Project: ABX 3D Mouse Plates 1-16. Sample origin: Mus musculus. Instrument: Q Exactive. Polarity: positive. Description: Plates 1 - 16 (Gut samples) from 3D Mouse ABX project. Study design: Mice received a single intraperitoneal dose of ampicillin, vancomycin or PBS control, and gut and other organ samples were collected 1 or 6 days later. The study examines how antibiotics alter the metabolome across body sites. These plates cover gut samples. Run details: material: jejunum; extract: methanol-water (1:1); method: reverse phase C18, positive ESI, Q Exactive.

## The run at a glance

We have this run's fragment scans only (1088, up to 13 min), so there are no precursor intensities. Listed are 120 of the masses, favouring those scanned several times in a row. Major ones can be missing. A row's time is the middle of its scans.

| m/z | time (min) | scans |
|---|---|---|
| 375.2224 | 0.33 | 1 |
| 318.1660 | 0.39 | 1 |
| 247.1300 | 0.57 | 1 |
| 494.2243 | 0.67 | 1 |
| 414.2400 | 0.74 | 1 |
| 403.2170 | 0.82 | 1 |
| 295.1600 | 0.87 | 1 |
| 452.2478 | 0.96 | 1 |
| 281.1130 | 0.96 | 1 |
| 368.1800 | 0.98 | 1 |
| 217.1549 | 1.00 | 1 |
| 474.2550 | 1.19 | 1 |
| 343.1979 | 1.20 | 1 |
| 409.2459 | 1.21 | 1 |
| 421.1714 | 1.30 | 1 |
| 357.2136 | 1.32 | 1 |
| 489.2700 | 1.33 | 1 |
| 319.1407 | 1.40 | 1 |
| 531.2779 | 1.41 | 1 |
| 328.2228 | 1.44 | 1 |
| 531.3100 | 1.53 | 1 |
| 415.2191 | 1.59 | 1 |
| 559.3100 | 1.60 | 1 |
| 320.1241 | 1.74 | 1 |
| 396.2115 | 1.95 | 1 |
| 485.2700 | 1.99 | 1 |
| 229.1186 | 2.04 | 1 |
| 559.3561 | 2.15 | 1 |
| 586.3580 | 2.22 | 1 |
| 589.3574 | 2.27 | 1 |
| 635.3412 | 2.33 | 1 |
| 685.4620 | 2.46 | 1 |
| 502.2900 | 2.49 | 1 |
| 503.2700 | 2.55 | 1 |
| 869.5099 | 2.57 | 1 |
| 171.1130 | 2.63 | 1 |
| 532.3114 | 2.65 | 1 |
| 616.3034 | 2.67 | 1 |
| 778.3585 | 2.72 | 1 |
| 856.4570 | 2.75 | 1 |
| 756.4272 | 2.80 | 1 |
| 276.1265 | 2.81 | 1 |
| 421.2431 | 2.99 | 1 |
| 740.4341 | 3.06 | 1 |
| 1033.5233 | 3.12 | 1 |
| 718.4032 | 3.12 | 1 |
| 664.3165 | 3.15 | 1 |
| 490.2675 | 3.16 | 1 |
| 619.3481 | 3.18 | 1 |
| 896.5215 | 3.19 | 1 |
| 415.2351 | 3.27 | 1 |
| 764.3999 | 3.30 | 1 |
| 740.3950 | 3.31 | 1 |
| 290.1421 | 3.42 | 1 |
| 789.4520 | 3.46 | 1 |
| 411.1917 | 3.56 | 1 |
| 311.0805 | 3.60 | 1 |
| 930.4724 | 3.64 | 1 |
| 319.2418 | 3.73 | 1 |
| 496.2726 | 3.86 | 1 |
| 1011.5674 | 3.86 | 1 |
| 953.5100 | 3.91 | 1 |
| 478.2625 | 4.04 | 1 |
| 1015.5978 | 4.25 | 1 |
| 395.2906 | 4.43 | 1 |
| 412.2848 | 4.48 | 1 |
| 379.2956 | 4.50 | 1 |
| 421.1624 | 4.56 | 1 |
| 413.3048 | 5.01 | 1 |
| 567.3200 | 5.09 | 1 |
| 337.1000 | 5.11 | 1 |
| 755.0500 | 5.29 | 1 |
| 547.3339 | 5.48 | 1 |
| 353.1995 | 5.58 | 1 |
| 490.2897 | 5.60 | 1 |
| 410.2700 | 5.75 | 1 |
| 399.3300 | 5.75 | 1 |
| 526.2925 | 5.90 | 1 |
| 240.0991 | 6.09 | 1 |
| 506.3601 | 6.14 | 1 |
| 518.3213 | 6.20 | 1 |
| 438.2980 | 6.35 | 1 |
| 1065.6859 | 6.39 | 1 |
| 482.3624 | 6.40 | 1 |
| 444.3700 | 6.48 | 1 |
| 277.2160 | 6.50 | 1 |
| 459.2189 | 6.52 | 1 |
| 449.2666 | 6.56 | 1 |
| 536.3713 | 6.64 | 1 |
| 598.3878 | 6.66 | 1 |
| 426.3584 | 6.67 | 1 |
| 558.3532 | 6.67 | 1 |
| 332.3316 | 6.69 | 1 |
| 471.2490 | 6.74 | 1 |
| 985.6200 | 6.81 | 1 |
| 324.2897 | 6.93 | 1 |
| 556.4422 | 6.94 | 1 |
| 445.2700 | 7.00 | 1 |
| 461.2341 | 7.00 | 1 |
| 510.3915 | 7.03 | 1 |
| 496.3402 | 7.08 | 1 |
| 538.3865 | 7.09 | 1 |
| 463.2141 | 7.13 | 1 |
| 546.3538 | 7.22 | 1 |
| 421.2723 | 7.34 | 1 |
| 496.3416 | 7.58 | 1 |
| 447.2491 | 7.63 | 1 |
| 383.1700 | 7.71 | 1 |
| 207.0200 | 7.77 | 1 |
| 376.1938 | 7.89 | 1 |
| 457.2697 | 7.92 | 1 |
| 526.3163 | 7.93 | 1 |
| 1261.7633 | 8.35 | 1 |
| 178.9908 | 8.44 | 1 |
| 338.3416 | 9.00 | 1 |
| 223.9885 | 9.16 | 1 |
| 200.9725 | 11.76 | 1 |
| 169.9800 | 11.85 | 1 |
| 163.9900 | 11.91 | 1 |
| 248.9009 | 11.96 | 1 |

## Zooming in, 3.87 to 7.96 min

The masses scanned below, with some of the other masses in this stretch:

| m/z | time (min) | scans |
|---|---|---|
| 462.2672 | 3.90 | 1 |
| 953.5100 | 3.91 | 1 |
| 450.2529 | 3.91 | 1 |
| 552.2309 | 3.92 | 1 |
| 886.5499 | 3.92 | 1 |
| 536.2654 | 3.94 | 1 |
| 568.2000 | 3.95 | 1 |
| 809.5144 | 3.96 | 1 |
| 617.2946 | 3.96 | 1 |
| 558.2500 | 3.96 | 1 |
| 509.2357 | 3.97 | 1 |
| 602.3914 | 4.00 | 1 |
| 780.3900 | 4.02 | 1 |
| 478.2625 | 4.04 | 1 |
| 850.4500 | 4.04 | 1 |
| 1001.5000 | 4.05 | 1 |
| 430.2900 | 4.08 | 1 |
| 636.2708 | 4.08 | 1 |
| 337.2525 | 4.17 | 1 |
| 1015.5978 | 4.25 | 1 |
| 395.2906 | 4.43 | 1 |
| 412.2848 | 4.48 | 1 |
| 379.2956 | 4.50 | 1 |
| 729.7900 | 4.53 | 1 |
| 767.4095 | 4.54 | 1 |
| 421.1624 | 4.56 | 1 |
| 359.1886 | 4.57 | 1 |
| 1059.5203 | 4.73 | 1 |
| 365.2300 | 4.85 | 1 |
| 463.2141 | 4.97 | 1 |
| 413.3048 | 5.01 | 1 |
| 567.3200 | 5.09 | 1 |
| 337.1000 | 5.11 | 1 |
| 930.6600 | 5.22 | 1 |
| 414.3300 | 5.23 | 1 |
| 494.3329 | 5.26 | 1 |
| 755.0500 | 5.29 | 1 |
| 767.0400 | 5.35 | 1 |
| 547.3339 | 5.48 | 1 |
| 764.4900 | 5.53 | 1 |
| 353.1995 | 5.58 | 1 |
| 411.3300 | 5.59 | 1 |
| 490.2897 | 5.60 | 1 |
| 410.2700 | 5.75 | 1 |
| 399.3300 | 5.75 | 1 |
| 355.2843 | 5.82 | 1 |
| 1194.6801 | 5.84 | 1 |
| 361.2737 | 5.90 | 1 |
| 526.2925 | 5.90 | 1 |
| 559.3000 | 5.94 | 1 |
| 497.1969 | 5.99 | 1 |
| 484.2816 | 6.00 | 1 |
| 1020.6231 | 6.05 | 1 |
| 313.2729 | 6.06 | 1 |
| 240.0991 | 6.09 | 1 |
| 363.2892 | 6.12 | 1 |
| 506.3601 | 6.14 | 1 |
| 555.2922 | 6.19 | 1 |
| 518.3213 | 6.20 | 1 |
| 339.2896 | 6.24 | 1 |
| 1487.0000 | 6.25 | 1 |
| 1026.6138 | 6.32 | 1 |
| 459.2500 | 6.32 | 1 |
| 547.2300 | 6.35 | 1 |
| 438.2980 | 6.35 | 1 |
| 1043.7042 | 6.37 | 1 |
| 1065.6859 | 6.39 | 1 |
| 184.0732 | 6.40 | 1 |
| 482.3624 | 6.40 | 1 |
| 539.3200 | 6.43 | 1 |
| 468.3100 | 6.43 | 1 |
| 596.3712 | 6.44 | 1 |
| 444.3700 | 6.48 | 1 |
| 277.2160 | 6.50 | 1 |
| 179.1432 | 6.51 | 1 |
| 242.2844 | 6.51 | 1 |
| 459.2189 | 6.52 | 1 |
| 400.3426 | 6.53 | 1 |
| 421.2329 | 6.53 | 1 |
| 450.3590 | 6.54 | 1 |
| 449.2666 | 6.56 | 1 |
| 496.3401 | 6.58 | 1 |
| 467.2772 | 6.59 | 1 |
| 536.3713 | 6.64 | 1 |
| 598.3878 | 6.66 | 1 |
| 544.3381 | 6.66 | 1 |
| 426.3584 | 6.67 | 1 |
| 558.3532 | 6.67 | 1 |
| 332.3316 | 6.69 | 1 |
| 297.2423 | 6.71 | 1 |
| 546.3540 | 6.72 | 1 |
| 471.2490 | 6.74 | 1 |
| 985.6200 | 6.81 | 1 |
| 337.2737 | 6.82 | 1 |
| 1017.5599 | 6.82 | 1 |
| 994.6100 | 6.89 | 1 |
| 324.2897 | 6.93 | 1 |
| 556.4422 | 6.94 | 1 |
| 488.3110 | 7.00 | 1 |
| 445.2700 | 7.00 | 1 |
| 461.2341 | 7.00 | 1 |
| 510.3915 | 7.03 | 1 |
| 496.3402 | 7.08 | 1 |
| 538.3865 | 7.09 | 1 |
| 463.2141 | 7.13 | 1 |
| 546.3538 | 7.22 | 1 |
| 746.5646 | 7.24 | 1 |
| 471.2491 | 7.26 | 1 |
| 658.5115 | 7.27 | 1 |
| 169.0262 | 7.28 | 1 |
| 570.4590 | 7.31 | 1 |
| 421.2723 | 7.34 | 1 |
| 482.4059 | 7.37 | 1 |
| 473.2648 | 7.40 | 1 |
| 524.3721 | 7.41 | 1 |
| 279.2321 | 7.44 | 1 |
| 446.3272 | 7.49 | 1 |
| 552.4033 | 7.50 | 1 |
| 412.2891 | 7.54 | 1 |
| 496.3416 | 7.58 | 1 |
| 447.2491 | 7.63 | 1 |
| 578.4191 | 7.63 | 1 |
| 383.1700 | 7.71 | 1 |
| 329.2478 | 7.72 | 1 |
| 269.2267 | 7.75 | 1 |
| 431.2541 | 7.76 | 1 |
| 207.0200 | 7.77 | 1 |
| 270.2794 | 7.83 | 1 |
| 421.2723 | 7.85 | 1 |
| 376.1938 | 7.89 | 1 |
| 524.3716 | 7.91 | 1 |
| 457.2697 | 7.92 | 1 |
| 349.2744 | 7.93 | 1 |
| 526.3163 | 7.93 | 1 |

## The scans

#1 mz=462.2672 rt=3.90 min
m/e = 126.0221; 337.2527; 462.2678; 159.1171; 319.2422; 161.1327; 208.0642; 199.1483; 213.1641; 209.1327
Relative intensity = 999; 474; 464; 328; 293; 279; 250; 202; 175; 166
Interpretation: Ion formula probably C26H40NO4S+. Estimated probability 0.64.
Fragment ions: m/z 462.2678 C26H40NO4S+ precursor; m/z 337.2527 C24H33O+; m/z 319.2422 C24H31+; m/z 213.1641 C16H21+; m/z 209.1327 C16H17+; m/z 208.0642 C7H14NO4S+; m/z 199.1483 C15H19+; m/z 161.1327 C12H17+; m/z 159.1171 C12H15+; m/z 126.0221 C2H8NO3S+

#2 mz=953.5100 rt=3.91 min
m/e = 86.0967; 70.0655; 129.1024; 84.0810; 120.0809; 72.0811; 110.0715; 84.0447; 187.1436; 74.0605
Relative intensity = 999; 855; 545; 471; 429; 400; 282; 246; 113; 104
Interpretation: Ion formula probably C44H70N10NaO12+. Another ion of the same compound would help confirm this. Estimated probability 0.59.
Fragment ions: m/z 187.1436 C9H19N2O2+; m/z 120.0809 C8H10N+; m/z 110.0715 C5H8N3+; m/z 86.0967 C5H12N+; m/z 84.0810 C5H10N+; m/z 84.0447 C4H6NO+; m/z 74.0605 C3H8NO+; m/z 72.0811 C4H10N+; m/z 70.0655 C4H8N+

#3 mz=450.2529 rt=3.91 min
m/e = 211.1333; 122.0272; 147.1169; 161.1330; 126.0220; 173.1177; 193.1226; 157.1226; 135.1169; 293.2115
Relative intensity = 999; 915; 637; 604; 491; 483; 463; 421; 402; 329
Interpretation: C21H40NO7S+; most likely C21H39NO7S as [M+H]+. No structure assigned. A better scan would help confirm this. Estimated probability 0.79.
Fragment ions: m/z 293.2115 C18H29O3+; m/z 211.1333 C12H19O3+; m/z 193.1226 C12H17O2+; m/z 173.1177 C9H17O3+; m/z 161.1330 C12H17+; m/z 157.1226 C9H17O2+; m/z 147.1169 C11H15+; m/z 135.1169 C10H15+; m/z 126.0220 C2H8NO3S+; m/z 122.0272 C3H8NO2S+

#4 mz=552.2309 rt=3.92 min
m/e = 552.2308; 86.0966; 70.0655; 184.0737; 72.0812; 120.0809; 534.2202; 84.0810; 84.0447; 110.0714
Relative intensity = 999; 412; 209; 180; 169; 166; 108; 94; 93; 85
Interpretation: Mass differences fit H2O to 534.2202. Low-mass fragments fit 120.0809 C8H10N+, 110.0714 C5H8N3+, 86.0966 C5H12N+, 84.0810 C5H10N+, 84.0447 C4H6NO+, 72.0812 C4H10N+, 70.0655 C4H8N+. Often a marker: 120.0809 (phenylalanine immonium), 110.0714 (histidine immonium), 84.0810 (lysine or pipecolate immonium); isomers are possible.

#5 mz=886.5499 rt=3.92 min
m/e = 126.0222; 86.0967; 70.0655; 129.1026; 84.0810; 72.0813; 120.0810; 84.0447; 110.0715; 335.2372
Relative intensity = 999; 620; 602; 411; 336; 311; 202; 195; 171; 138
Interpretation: Low-mass fragments fit 120.0810 C8H10N+, 110.0715 C5H8N3+, 86.0967 C5H12N+, 84.0810 C5H10N+, 84.0447 C4H6NO+, 72.0813 C4H10N+, 70.0655 C4H8N+. Often a marker: 120.0810 (phenylalanine immonium), 110.0715 (histidine immonium), 86.0967 (leucine or isoleucine immonium); isomers are possible.

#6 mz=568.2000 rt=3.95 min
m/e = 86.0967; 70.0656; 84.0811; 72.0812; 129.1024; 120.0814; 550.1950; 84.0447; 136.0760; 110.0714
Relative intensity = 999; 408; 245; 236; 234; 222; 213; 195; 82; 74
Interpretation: Low-mass fragments fit 136.0760 C8H10NO+, 120.0814 C8H10N+, 110.0714 C5H8N3+, 86.0967 C5H12N+, 84.0811 C5H10N+, 84.0447 C4H6NO+, 72.0812 C4H10N+, 70.0656 C4H8N+. Often a marker: 120.0814 (phenylalanine immonium), 86.0967 (leucine or isoleucine immonium), 84.0811 (lysine or pipecolate immonium); isomers are possible.

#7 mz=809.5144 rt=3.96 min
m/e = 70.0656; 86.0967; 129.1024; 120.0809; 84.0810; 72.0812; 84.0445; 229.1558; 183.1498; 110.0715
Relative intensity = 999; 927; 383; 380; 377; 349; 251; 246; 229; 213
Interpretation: [M+H]+ of C39H68N8O10; a weak lead is CCC(C)C(NC(=O)C(N)CO)C(=O)NC(C(=O)N1CCCC1C(=O)NCC(=O)NC(CC(C)C)C(=O)N1CCCC1C(=O)NC(CC(C)C)C(=O)O)C(C)CC or something close to it. Estimated probability 0.51.
Fragment ions: m/z 229.1558 C11H21N2O3+; m/z 183.1498 C10H19N2O+; m/z 120.0809 C8H10N+; m/z 110.0715 C5H8N3+; m/z 86.0967 C5H12N+; m/z 84.0810 C5H10N+; m/z 84.0445 C4H6NO+; m/z 72.0812 C4H10N+; m/z 70.0656 C4H8N+

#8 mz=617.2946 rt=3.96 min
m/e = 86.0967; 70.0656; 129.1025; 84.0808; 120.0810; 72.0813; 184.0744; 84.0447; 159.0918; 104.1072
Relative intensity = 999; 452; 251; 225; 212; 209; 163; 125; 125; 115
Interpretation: Ion formula probably C34H41N4O7+. Another ion of the same compound would help confirm this. Estimated probability 0.60.
Fragment ions: m/z 159.0918 C10H11N2+; m/z 120.0810 C8H10N+; m/z 104.1072 C5H14NO+; m/z 86.0967 C5H12N+; m/z 84.0808 C5H10N+; m/z 84.0447 C4H6NO+; m/z 72.0813 C4H10N+; m/z 70.0656 C4H8N+

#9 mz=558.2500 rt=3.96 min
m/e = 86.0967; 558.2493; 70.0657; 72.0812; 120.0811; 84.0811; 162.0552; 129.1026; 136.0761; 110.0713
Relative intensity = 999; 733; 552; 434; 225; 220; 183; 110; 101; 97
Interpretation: Low-mass fragments fit 136.0761 C8H10NO+, 120.0811 C8H10N+, 110.0713 C5H8N3+, 86.0967 C5H12N+, 84.0811 C5H10N+, 72.0812 C4H10N+, 70.0657 C4H8N+. Often a marker: 120.0811 (phenylalanine immonium), 86.0967 (leucine or isoleucine immonium), 84.0811 (lysine or pipecolate immonium); isomers are possible. Candidate ion formulas, none certain: C21H40N3O14+ 0.40.

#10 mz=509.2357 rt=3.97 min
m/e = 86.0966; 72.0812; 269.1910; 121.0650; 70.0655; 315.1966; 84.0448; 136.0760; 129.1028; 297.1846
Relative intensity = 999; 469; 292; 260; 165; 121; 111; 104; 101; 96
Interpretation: Low-mass fragments fit 136.0760 C8H10NO+, 121.0650 C8H9O+, 86.0966 C5H12N+, 84.0448 C4H6NO+, 72.0812 C4H10N+, 70.0655 C4H8N+. Often a marker: 86.0966 (leucine or isoleucine immonium), 70.0655 (proline immonium); isomers are possible.

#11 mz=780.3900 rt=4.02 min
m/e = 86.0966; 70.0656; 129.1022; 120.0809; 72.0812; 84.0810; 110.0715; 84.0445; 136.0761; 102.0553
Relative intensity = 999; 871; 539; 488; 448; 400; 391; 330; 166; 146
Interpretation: Low-mass fragments fit 136.0761 C8H10NO+, 120.0809 C8H10N+, 110.0715 C5H8N3+, 102.0553 C4H8NO2+, 86.0966 C5H12N+, 84.0810 C5H10N+, 84.0445 C4H6NO+, 72.0812 C4H10N+, 70.0656 C4H8N+. Often a marker: 136.0761 (tyrosine immonium), 120.0809 (phenylalanine immonium), 110.0715 (histidine immonium); isomers are possible.

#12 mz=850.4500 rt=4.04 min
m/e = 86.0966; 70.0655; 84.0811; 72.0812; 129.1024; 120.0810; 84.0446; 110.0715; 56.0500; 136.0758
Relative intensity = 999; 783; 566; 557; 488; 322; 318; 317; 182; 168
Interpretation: Low-mass fragments fit 136.0758 C8H10NO+, 120.0810 C8H10N+, 110.0715 C5H8N3+, 86.0966 C5H12N+, 84.0811 C5H10N+, 84.0446 C4H6NO+, 72.0812 C4H10N+, 70.0655 C4H8N+, 56.0500 C3H6N+. Often a marker: 136.0758 (tyrosine immonium), 120.0810 (phenylalanine immonium), 110.0715 (histidine immonium); isomers are possible.

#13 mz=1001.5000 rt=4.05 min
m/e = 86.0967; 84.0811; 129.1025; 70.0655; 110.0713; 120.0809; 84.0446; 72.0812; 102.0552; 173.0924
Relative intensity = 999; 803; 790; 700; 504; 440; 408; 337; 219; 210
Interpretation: Low-mass fragments fit 173.0924 C7H13N2O3+, 120.0809 C8H10N+, 110.0713 C5H8N3+, 102.0552 C4H8NO2+, 86.0967 C5H12N+, 84.0811 C5H10N+, 84.0446 C4H6NO+, 72.0812 C4H10N+, 70.0655 C4H8N+. Often a marker: 120.0809 (phenylalanine immonium), 110.0713 (histidine immonium), 86.0967 (leucine or isoleucine immonium); isomers are possible.

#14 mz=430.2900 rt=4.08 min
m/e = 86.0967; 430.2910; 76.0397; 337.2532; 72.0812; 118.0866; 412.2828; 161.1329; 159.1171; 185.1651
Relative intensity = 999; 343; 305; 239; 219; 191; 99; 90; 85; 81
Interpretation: Low-mass fragments fit 161.1329 C12H17+, 159.1171 C12H15+, 118.0866 C5H12NO2+, 86.0967 C5H12N+, 76.0397 C2H6NO2+, 72.0812 C4H10N+. Often a marker: 86.0967 (leucine or isoleucine immonium); isomers are possible. Candidate ion formulas, none certain: C21H40N3O6+ 0.19.

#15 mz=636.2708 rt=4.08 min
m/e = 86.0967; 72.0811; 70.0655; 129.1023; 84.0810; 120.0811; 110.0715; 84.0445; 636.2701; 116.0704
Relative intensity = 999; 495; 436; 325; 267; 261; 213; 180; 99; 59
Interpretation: Low-mass fragments fit 120.0811 C8H10N+, 116.0704 C5H10NO2+, 110.0715 C5H8N3+, 86.0967 C5H12N+, 84.0810 C5H10N+, 84.0445 C4H6NO+, 72.0811 C4H10N+, 70.0655 C4H8N+. Often a marker: 120.0811 (phenylalanine immonium), 110.0715 (histidine immonium), 86.0967 (leucine or isoleucine immonium); isomers are possible. Candidate ion formulas, none certain: C37H38N3O7+ 0.13.

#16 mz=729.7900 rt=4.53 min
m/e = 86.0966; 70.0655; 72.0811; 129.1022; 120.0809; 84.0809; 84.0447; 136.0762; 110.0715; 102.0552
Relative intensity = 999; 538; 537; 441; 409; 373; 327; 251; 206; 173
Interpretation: Low-mass fragments fit 136.0762 C8H10NO+, 120.0809 C8H10N+, 110.0715 C5H8N3+, 102.0552 C4H8NO2+, 86.0966 C5H12N+, 84.0809 C5H10N+, 84.0447 C4H6NO+, 72.0811 C4H10N+, 70.0655 C4H8N+. Often a marker: 136.0762 (tyrosine immonium), 120.0809 (phenylalanine immonium), 110.0715 (histidine immonium); isomers are possible.

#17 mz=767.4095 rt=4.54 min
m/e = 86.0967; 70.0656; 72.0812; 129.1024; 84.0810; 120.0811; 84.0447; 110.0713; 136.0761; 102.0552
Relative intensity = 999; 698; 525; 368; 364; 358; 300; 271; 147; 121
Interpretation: Low-mass fragments fit 136.0761 C8H10NO+, 120.0811 C8H10N+, 110.0713 C5H8N3+, 102.0552 C4H8NO2+, 86.0967 C5H12N+, 84.0810 C5H10N+, 84.0447 C4H6NO+, 72.0812 C4H10N+, 70.0656 C4H8N+. Often a marker: 120.0811 (phenylalanine immonium), 110.0713 (histidine immonium), 86.0967 (leucine or isoleucine immonium); isomers are possible.

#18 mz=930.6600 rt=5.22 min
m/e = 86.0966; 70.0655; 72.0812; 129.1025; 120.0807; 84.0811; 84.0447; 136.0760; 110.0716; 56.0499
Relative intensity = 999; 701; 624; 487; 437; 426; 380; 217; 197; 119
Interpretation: Low-mass fragments fit 136.0760 C8H10NO+, 120.0807 C8H10N+, 110.0716 C5H8N3+, 86.0966 C5H12N+, 84.0811 C5H10N+, 84.0447 C4H6NO+, 72.0812 C4H10N+, 70.0655 C4H8N+, 56.0499 C3H6N+. Often a marker: 136.0760 (tyrosine immonium), 120.0807 (phenylalanine immonium), 110.0716 (histidine immonium); isomers are possible.

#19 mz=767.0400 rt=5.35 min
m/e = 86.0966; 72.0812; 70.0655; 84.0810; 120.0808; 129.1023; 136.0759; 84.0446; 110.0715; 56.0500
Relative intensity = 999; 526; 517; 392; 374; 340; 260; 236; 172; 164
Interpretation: Low-mass fragments fit 136.0759 C8H10NO+, 120.0808 C8H10N+, 110.0715 C5H8N3+, 86.0966 C5H12N+, 84.0810 C5H10N+, 84.0446 C4H6NO+, 72.0812 C4H10N+, 70.0655 C4H8N+, 56.0500 C3H6N+. Often a marker: 136.0759 (tyrosine immonium), 120.0808 (phenylalanine immonium), 110.0715 (histidine immonium); isomers are possible.

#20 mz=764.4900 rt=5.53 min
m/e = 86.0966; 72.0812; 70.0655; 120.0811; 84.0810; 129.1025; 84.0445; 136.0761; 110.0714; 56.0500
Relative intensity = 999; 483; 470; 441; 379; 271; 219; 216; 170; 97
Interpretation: Low-mass fragments fit 136.0761 C8H10NO+, 120.0811 C8H10N+, 110.0714 C5H8N3+, 86.0966 C5H12N+, 84.0810 C5H10N+, 84.0445 C4H6NO+, 72.0812 C4H10N+, 70.0655 C4H8N+, 56.0500 C3H6N+. Often a marker: 136.0761 (tyrosine immonium), 120.0811 (phenylalanine immonium), 110.0714 (histidine immonium); isomers are possible.

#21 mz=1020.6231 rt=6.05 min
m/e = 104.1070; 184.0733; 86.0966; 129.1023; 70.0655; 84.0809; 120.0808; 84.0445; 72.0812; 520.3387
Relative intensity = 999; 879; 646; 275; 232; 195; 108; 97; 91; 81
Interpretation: Low-mass fragments fit 120.0808 C8H10N+, 104.1070 C5H14NO+, 86.0966 C5H12N+, 84.0809 C5H10N+, 84.0445 C4H6NO+, 72.0812 C4H10N+, 70.0655 C4H8N+. Often a marker: 104.1070 (choline), 84.0809 (lysine or pipecolate immonium), 70.0655 (proline immonium); isomers are possible.

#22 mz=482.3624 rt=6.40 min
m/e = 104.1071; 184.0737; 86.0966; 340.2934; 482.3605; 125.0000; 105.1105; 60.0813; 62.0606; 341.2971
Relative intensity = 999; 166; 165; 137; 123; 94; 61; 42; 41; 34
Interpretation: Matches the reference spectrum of LPC O-16:0: C24H52NO6P, ion [M+H]+. The spectrum gives chain length, not branching or attachment site.
Fragment ions: m/z 482.3605 C24H53NO6P+ precursor; m/z 184.0737 C5H15NO4P+; m/z 125.0000 C2H6O4P+; m/z 104.1071 C5H14NO+; m/z 86.0966 C5H12N+; m/z 60.0813 C3H10N+

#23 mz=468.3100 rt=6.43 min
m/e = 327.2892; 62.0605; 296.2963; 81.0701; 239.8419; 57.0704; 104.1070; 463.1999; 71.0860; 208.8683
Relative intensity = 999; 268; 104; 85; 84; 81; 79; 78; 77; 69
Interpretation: [M+H]+ of LPE 17:0, C22H46NO7P (rule-based lipid annotation).
Fragment ions: m/z 327.2892 C20H39O3+; m/z 296.2963 C19H38NO+; m/z 81.0701 C6H9+; m/z 71.0860 C5H11+; m/z 62.0605 C2H8NO+; m/z 57.0704 C4H9+

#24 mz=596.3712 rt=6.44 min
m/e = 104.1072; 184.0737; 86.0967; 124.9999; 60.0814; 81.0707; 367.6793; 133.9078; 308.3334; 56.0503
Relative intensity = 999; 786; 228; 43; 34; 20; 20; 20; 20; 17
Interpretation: Level 3: LPC 24:6 | C32H54NO7P | [M+H]+.
Fragment ions: m/z 184.0737 C5H15NO4P+; m/z 124.9999 C2H6O4P+; m/z 104.1072 C5H14NO+; m/z 86.0967 C5H12N+

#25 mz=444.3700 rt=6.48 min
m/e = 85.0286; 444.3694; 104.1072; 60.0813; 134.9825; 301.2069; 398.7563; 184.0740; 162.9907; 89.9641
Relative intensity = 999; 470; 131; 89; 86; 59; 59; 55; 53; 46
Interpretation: acylcarnitine; CAR 18:0;O; C25H49NO5; [M+H]+.
Fragment ions: m/z 444.3694 C25H50NO5+ precursor; m/z 104.1072 C5H14NO+; m/z 85.0286 C4H5O2+; m/z 60.0813 C3H10N+

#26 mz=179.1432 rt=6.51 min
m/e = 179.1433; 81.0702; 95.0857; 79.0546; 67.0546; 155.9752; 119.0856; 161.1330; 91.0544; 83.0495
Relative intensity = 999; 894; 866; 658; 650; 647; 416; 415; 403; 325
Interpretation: The ion is C12H19O+. Estimated probability 0.99.
Fragment ions: m/z 179.1433 C12H19O+ precursor; m/z 161.1330 C12H17+ (loss of H2O); m/z 119.0856 C9H11+ (loss of C3H8O); m/z 95.0857 C7H11+ (loss of C5H8O); m/z 91.0544 C7H7+ (loss of C5H12O); m/z 83.0495 C5H7O+ (loss of C7H12); m/z 81.0702 C6H9+ (loss of C6H10O); m/z 79.0546 C6H7+; m/z 67.0546 C5H7+

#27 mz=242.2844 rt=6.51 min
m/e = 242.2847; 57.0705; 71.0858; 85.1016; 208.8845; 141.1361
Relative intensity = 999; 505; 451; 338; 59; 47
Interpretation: The ion is C16H36N+. Estimated probability 1.00.
Fragment ions: m/z 242.2847 C16H36N+ precursor; m/z 85.1016 C6H13+; m/z 71.0858 C5H11+; m/z 57.0705 C4H9+

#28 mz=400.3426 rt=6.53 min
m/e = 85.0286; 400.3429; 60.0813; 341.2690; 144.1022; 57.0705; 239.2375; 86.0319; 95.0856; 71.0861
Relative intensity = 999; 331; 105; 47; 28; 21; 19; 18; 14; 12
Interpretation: The ion is C23H46NO4+. Estimated probability 1.00.
Fragment ions: m/z 400.3429 C23H46NO4+ precursor; m/z 341.2690 C20H37O4+ (loss of C3H9N); m/z 85.0286 C4H5O2+; m/z 60.0813 C3H10N+

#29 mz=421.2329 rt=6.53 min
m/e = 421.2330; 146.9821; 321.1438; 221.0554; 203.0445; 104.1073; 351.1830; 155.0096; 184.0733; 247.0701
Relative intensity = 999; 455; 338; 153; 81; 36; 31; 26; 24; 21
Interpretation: C18H39NaO7P+; most likely C18H39O7P as [M+Na]+. No structure assigned. Estimated probability 0.98.
Chance of each structure for C18H39O7P [M+Na]+: Tri(butoxyethyl)phosphate, CCCCOCCOP(=O)(OCCOCCCC)OCCOCCCC 17%; something else 83%
Fragment ions: m/z 421.2330 C18H39NaO7P+ precursor; m/z 321.1438 C12H27NaO6P+; m/z 247.0701 C8H17NaO5P+; m/z 221.0554 C6H15NaO5P+; m/z 203.0445 C6H13NaO4P+; m/z 146.9821 C2H5NaO4P+

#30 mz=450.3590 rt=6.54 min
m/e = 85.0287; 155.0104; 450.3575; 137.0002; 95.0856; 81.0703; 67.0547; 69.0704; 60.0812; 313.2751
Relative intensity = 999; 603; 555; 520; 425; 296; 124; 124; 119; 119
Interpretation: The ion is C27H48NO4+. Estimated probability 1.00.
Fragment ions: m/z 450.3575 C27H48NO4+ precursor; m/z 313.2751 C19H37O3+; m/z 95.0856 C7H11+; m/z 85.0287 C4H5O2+; m/z 81.0703 C6H9+; m/z 69.0704 C5H9+; m/z 67.0547 C5H7+; m/z 60.0812 C3H10N+

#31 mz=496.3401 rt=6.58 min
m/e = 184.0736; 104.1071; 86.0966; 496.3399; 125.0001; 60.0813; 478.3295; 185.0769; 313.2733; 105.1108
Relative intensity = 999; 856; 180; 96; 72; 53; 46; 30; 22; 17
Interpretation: LPC 16:0, C24H50NO7P, [M+H]+; lysophosphatidylcholine by its class-specific fragments. Branching and the place of the chain on the backbone are not determined.
Fragment ions: m/z 496.3399 C24H51NO7P+ precursor; m/z 478.3295 C24H49NO6P+ (loss of H2O); m/z 184.0736 C5H15NO4P+; m/z 125.0001 C2H6O4P+; m/z 104.1071 C5H14NO+; m/z 86.0966 C5H12N+; m/z 60.0813 C3H10N+

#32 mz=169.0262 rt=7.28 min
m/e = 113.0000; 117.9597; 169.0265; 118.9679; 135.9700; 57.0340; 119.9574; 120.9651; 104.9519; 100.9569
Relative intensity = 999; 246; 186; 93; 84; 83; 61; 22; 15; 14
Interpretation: C4H10O5P+; most likely C4H9O5P as [M+H]+. No structure assigned. Estimated probability 0.84. Class: Organic phosphoric acids and derivatives. A better scan would help confirm this.
Chance of each structure for C4H9O5P [M+H]+: methyl oxiran-2-ylmethyl hydrogen phosphate, COP(=O)(O)OCC1CO1 12%; COP1(=O)OCC(O)CO1 3%; something else 85%
Fragment ions: m/z 169.0265 C4H10O5P+ precursor; m/z 113.0000 CH6O4P+ (loss of C3H4O); m/z 57.0340 C3H5O+

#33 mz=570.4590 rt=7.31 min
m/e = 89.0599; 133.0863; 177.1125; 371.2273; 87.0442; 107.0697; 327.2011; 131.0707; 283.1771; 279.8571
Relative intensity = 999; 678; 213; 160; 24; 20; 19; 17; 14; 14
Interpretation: C29H64NO9+; most likely C29H60O9 as [M+NH4]+. No structure assigned. Estimated probability 0.96. Class: Organooxygen compounds.
Chance of each structure for C29H60O9 [M+NH4]+: CCCCCCCCCCCC(C)OCCOCCOCCOCCOCCOCCOCCOCCO 26%; CCCCCCCCCCCCCOCCOCCOCCOCCOCCOCCOCCOCCO 14%; CCCCCCCCCCC(CC)OCCOCCOCCOCCOCCOCCOCCOCCO (in silico) 4%; CCCCCCC(CCCCCC)OCCOCCOCCOCCOCCOCCOCCOCCO (in silico) 3%; something else 53%
Fragment ions: m/z 371.2273 C16H35O9+; m/z 177.1125 C8H17O4+; m/z 133.0863 C6H13O3+; m/z 89.0599 C4H9O2+

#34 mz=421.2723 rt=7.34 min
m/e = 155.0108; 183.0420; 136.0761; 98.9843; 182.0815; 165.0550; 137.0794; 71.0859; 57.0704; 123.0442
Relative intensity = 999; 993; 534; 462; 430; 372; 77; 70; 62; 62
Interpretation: Ion formula probably C21H42O6P+. May be an in-source fragment. Estimated probability 0.59.
Fragment ions: m/z 183.0420 C5H12O5P+; m/z 165.0550 C9H9O3+; m/z 155.0108 C3H8O5P+; m/z 123.0442 C7H7O2+; m/z 98.9843 H4O4P+; m/z 71.0859 C5H11+; m/z 57.0704 C4H9+

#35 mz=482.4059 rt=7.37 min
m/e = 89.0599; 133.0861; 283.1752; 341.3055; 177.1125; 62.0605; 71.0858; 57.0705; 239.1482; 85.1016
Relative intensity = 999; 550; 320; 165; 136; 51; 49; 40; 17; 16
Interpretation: C25H56NO7+; most likely C25H52O7 as [M+NH4]+. No structure assigned. Estimated probability 0.91.
Chance of each structure for C25H52O7 [M+NH4]+: CCCCCCCCCCCCCOCCOCCOCCOCCOCCOCCO 28%; CCCCCCCCCCCC(C)OCCOCCOCCOCCOCCOCCO (in silico) 6%; something else 66%
Fragment ions: m/z 283.1752 C12H27O7+; m/z 71.0858 C5H11+; m/z 57.0705 C4H9+

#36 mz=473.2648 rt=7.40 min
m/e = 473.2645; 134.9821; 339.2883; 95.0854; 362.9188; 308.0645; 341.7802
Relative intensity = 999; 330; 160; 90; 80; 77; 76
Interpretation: [M+Na]+ of C22H43O7P; a weak lead is CCCCCCCCC=CCCCCCCCC(=O)OCC(O)COP(=O)(O)OC or something close to it. Estimated probability 0.52.
Chance of each structure for C22H43O7P [M+Na]+: CCCCCCCCC=CCCCCCCCC(=O)OCC(O)COP(=O)(O)OC 42%; CCCCCCCCC=CCCCCCCCC(=O)OC(CO)COP(=O)(O)OC 20%; something else 38%
Fragment ions: m/z 473.2645 C22H43NaO7P+ precursor; m/z 339.2883 C19H40NaO3+; m/z 134.9821 CH5NaO4P+; m/z 95.0854 C7H11+

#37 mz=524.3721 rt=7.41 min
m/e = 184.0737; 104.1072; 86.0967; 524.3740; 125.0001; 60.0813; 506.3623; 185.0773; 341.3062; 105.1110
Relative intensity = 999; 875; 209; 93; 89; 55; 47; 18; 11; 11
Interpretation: Fragments are those of a lysophosphatidylcholine. Mass fits LPC 18:0, C26H54NO7P, as [M+H]+.
Fragment ions: m/z 524.3740 C26H55NO7P+ precursor; m/z 506.3623 C26H53NO6P+ (loss of H2O); m/z 184.0737 C5H15NO4P+; m/z 125.0001 C2H6O4P+; m/z 104.1072 C5H14NO+; m/z 86.0967 C5H12N+; m/z 60.0813 C3H10N+

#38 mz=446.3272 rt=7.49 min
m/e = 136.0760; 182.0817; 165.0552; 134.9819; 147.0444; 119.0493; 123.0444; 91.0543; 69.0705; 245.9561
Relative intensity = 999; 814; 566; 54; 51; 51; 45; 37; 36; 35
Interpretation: The ion is C27H44NO4+. Estimated probability 1.00.
Fragment ions: m/z 182.0817 C9H12NO3+; m/z 165.0552 C9H9O3+; m/z 147.0444 C9H7O2+; m/z 136.0760 C8H10NO+; m/z 123.0444 C7H7O2+; m/z 119.0493 C8H7O+

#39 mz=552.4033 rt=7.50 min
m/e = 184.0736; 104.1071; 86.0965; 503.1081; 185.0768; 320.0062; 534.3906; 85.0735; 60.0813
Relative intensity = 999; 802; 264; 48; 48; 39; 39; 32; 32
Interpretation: Fragments are those of a lysophosphatidylcholine. Mass fits LPC 20:0, C28H58NO7P, as [M+H]+.
Fragment ions: m/z 184.0736 C5H15NO4P+; m/z 104.1071 C5H14NO+; m/z 86.0965 C5H12N+

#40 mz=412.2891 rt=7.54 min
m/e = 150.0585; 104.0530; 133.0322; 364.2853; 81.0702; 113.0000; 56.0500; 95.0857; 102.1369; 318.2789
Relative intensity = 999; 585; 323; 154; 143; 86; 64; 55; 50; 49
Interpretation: C23H42NO3S+; most likely C23H41NO3S as [M+H]+. No structure assigned. Estimated probability 0.97. Class: Carboxylic acids and derivatives.
Fragment ions: m/z 364.2853 C22H38NO3+ (loss of CH4S); m/z 318.2789 C21H36NO+ (loss of C2H6O2S); m/z 150.0585 C5H12NO2S+; m/z 133.0322 C5H9O2S+; m/z 104.0530 C4H10NS+; m/z 95.0857 C7H11+; m/z 81.0702 C6H9+; m/z 56.0500 C3H6N+

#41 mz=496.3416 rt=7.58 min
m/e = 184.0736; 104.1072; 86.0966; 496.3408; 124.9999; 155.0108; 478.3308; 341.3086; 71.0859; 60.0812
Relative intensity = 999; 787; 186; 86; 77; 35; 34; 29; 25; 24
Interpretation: LPC 16:0, C24H50NO7P, [M+H]+; lysophosphatidylcholine by its class-specific fragments.
Fragment ions: m/z 496.3408 C24H51NO7P+ precursor; m/z 184.0736 C5H15NO4P+; m/z 124.9999 C2H6O4P+; m/z 104.1072 C5H14NO+; m/z 86.0966 C5H12N+

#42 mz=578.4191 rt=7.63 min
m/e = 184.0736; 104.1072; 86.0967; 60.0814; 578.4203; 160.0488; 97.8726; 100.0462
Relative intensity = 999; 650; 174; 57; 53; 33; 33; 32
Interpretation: Lipid: LPC 22:1 (C30H60NO7P, [M+H]+).
Fragment ions: m/z 578.4203 C30H61NO7P+ precursor; m/z 184.0736 C5H15NO4P+; m/z 104.1072 C5H14NO+; m/z 86.0967 C5H12N+; m/z 60.0814 C3H10N+

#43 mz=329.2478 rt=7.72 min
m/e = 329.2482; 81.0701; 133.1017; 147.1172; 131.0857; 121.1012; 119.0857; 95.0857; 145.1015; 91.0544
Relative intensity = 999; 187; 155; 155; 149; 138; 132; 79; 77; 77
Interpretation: The ion is C22H33O2+. Estimated probability 1.00.
Fragment ions: m/z 329.2482 C22H33O2+ precursor; m/z 147.1172 C11H15+; m/z 145.1015 C11H13+; m/z 133.1017 C10H13+; m/z 131.0857 C10H11+; m/z 121.1012 C9H13+; m/z 119.0857 C9H11+; m/z 95.0857 C7H11+; m/z 91.0544 C7H7+; m/z 81.0701 C6H9+

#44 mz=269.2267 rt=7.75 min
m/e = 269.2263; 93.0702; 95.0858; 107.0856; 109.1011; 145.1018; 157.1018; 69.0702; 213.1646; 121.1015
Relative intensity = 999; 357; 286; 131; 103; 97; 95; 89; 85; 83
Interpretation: The ion is C20H29+. Estimated probability 1.00.
Fragment ions: m/z 269.2263 C20H29+ precursor; m/z 213.1646 C16H21+ (loss of C4H8); m/z 157.1018 C12H13+; m/z 145.1018 C11H13+; m/z 121.1015 C9H13+; m/z 109.1011 C8H13+; m/z 107.0856 C8H11+; m/z 95.0858 C7H11+; m/z 93.0702 C7H9+; m/z 69.0702 C5H9+

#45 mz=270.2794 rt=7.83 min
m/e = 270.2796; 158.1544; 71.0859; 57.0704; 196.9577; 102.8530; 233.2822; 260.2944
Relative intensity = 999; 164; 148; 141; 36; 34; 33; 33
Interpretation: C17H36NO+; most likely C17H35NO as [M+H]+. No structure assigned. Estimated probability 0.95.
Chance of each structure for C17H35NO [M+H]+: N,N-bis(2-ethylhexyl)formamide, CCCCC(CC)CN(C=O)CC(CC)CCCC 28%; N,N-dioctylformamide, CCCCCCCCN(C=O)CCCCCCCC 6%; N-octylnonanamide, CCCCCCCCNC(=O)CCCCCCCC 4%; something else 62%
Fragment ions: m/z 270.2796 C17H36NO+ precursor; m/z 158.1544 C9H20NO+; m/z 71.0859 C5H11+; m/z 57.0704 C4H9+

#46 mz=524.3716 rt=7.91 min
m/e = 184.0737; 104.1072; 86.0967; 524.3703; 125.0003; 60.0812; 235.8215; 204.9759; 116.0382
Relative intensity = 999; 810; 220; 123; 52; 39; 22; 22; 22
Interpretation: Lipid: LPC 18:0 (C26H54NO7P, [M+H]+).
Fragment ions: m/z 524.3703 C26H55NO7P+ precursor; m/z 184.0737 C5H15NO4P+; m/z 125.0003 C2H6O4P+; m/z 104.1072 C5H14NO+; m/z 86.0967 C5H12N+

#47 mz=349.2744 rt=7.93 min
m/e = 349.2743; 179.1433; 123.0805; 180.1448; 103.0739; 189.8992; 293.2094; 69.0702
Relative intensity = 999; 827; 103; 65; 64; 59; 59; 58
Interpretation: C22H37O3+; most likely C22H36O3 as [M+H]+. No structure assigned. Estimated probability 0.94.
Chance of each structure for C22H36O3 [M+H]+: 12,15-Epoxy-13,14-dimethyleicosa-10,12,14-trienoic acid, CCCCCc1oc(C=CCCCCCCCCC(=O)O)c(C)c1C 50%; 10-(4-octylfuran-3-yl)dec-8-enoic acid, CCCCCCCCc1cocc1CC=CCCCCCCC(=O)O 4%; something else 46%
Fragment ions: m/z 349.2743 C22H37O3+ precursor; m/z 179.1433 C12H19O+; m/z 123.0805 C8H11O+; m/z 69.0702 C5H9+

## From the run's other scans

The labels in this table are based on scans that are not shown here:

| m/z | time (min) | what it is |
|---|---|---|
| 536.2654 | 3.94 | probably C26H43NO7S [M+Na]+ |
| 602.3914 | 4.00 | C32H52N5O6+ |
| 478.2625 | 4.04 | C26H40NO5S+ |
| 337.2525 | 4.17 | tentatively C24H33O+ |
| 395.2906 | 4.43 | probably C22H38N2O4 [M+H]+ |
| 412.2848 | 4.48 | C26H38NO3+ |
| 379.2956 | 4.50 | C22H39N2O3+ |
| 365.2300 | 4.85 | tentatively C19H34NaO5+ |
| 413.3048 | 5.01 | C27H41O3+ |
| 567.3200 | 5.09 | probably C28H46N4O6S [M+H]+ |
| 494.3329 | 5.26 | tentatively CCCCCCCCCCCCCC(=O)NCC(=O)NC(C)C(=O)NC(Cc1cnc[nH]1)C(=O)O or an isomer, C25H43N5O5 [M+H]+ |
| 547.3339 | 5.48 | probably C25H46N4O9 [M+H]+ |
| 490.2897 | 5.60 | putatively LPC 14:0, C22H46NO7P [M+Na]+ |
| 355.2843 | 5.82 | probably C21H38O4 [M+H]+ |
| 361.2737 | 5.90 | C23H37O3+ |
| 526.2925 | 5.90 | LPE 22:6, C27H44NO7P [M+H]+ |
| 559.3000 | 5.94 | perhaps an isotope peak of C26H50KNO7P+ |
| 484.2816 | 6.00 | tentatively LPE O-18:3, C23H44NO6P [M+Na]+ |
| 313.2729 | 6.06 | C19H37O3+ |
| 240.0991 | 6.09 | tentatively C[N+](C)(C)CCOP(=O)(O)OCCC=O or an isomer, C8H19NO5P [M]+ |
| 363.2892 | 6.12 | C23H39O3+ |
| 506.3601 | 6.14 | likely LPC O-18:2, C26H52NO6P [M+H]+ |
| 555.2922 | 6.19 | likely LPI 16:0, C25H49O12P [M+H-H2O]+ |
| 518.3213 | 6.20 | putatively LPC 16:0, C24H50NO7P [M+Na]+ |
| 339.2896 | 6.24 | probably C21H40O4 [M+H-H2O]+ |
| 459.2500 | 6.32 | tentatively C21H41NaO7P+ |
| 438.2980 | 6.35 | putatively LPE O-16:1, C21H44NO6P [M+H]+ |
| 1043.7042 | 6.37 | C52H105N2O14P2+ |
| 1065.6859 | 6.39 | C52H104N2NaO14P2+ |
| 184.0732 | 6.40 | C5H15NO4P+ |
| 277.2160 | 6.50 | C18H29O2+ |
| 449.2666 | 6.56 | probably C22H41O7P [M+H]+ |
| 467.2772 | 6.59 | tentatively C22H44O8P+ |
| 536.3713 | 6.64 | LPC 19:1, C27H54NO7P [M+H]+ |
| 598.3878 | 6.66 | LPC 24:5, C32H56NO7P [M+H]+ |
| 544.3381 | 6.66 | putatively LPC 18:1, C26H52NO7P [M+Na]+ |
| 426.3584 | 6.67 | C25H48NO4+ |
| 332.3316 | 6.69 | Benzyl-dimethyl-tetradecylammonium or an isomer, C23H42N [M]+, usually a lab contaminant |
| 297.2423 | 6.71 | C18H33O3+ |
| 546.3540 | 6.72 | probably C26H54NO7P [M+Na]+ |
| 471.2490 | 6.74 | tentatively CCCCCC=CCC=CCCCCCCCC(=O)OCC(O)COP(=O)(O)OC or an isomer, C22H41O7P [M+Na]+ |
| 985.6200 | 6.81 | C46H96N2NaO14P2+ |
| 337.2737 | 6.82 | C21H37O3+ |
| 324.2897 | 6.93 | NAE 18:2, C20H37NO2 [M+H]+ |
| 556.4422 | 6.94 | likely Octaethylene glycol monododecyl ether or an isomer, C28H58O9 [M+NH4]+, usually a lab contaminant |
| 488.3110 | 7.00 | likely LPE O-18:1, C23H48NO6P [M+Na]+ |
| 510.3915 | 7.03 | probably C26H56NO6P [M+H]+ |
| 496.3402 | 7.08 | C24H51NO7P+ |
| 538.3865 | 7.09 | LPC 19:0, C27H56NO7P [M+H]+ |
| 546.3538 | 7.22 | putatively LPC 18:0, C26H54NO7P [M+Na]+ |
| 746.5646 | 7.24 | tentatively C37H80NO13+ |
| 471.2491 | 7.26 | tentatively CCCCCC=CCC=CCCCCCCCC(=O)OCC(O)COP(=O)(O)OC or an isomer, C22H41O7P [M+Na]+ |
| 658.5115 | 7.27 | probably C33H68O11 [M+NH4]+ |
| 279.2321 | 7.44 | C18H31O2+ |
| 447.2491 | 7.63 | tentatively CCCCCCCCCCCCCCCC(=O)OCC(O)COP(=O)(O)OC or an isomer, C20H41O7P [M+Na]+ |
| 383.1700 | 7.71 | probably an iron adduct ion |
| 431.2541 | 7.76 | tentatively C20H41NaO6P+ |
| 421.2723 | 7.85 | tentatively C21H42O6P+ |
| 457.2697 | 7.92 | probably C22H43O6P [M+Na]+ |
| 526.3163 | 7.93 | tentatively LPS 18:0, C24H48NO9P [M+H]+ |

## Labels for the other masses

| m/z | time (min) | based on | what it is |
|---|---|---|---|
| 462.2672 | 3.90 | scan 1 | tentatively C26H40NO4S+ |
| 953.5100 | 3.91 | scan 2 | tentatively C44H70N10NaO12+ |
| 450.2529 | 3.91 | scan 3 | probably C21H39NO7S [M+H]+ |
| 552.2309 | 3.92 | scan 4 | unknown |
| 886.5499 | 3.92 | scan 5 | unknown |
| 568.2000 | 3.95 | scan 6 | unknown |
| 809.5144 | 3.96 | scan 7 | tentatively CCC(C)C(NC(=O)C(N)CO)C(=O)NC(C(=O)N1CCCC1C(=O)NCC(=O)NC(CC(C)C)C(=O)N1CCCC1C(=O)NC(CC(C)C)C(=O)O)C(C)CC or an isomer, C39H68N8O10 [M+H]+ |
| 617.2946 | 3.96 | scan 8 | tentatively C34H41N4O7+ |
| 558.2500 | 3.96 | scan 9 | unknown |
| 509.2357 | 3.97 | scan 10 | unknown |
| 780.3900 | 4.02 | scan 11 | unknown |
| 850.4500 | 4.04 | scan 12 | unknown |
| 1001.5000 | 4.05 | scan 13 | unknown |
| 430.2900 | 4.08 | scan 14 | unknown |
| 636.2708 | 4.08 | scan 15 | unknown |
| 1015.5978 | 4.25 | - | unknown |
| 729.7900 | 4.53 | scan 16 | unknown |
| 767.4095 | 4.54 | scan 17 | unknown |
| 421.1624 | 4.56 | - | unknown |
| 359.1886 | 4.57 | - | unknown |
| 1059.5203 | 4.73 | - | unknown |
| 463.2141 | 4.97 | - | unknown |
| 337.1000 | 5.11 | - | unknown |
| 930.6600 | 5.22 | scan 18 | unknown |
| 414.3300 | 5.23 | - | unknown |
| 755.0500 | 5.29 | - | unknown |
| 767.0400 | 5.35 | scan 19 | unknown |
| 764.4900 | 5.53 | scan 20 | unknown |
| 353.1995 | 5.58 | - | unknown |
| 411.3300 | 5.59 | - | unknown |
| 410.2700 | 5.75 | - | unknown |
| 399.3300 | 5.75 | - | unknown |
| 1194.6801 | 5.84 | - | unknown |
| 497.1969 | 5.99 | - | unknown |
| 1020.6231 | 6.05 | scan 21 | unknown |
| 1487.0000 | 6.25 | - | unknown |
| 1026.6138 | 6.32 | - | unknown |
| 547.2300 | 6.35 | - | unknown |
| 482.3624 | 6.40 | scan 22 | putatively LPC O-16:0, C24H52NO6P [M+H]+ |
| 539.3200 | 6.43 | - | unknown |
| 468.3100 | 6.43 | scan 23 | LPE 17:0, C22H46NO7P [M+H]+ |
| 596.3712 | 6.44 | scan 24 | LPC 24:6, C32H54NO7P [M+H]+ |
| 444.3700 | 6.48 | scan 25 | CAR 18:0;O, C25H49NO5 [M+H]+ |
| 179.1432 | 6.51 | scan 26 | C12H19O+ |
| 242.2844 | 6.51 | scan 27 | C16H36N+ |
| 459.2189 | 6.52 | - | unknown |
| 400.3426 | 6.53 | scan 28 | C23H46NO4+ |
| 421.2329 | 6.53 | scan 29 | probably C18H39O7P [M+Na]+ |
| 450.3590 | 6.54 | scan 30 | C27H48NO4+ |
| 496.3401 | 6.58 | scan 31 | LPC 16:0, C24H50NO7P [M+H]+ |
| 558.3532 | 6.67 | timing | probably [M+Na]+ of the molecule that gives 536.3713 (LPC 19:1) |
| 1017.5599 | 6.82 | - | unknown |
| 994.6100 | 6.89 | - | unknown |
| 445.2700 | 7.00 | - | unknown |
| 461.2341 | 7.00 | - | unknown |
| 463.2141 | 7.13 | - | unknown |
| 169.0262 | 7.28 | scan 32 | probably C4H9O5P [M+H]+ |
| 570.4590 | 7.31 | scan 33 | probably C29H60O9 [M+NH4]+ |
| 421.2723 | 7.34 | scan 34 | tentatively C21H42O6P+ |
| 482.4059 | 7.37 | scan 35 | probably C25H52O7 [M+NH4]+ |
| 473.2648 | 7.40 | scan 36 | tentatively CCCCCCCCC=CCCCCCCCC(=O)OCC(O)COP(=O)(O)OC or an isomer, C22H43O7P [M+Na]+ |
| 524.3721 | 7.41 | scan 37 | LPC 18:0, C26H54NO7P [M+H]+ |
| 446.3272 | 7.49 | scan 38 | C27H44NO4+ |
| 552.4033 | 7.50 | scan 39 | LPC 20:0, C28H58NO7P [M+H]+ |
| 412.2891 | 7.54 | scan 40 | probably C23H41NO3S [M+H]+ |
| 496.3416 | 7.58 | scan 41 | LPC 16:0, C24H50NO7P [M+H]+ |
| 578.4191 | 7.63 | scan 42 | LPC 22:1, C30H60NO7P [M+H]+ |
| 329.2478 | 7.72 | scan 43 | C22H33O2+ |
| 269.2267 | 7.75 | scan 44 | C20H29+ |
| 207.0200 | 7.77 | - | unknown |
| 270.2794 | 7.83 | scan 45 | probably C17H35NO [M+H]+ |
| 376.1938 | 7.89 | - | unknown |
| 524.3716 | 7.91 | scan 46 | LPC 18:0, C26H54NO7P [M+H]+ |
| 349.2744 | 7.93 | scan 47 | probably C22H36O3 [M+H]+ |

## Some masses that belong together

- At 6.64 min, 2 masses probably come from one molecule, LPC 19:1 (C27H54NO7P): 536.3713 [M+H]+ and 558.3532 [M+Na]+.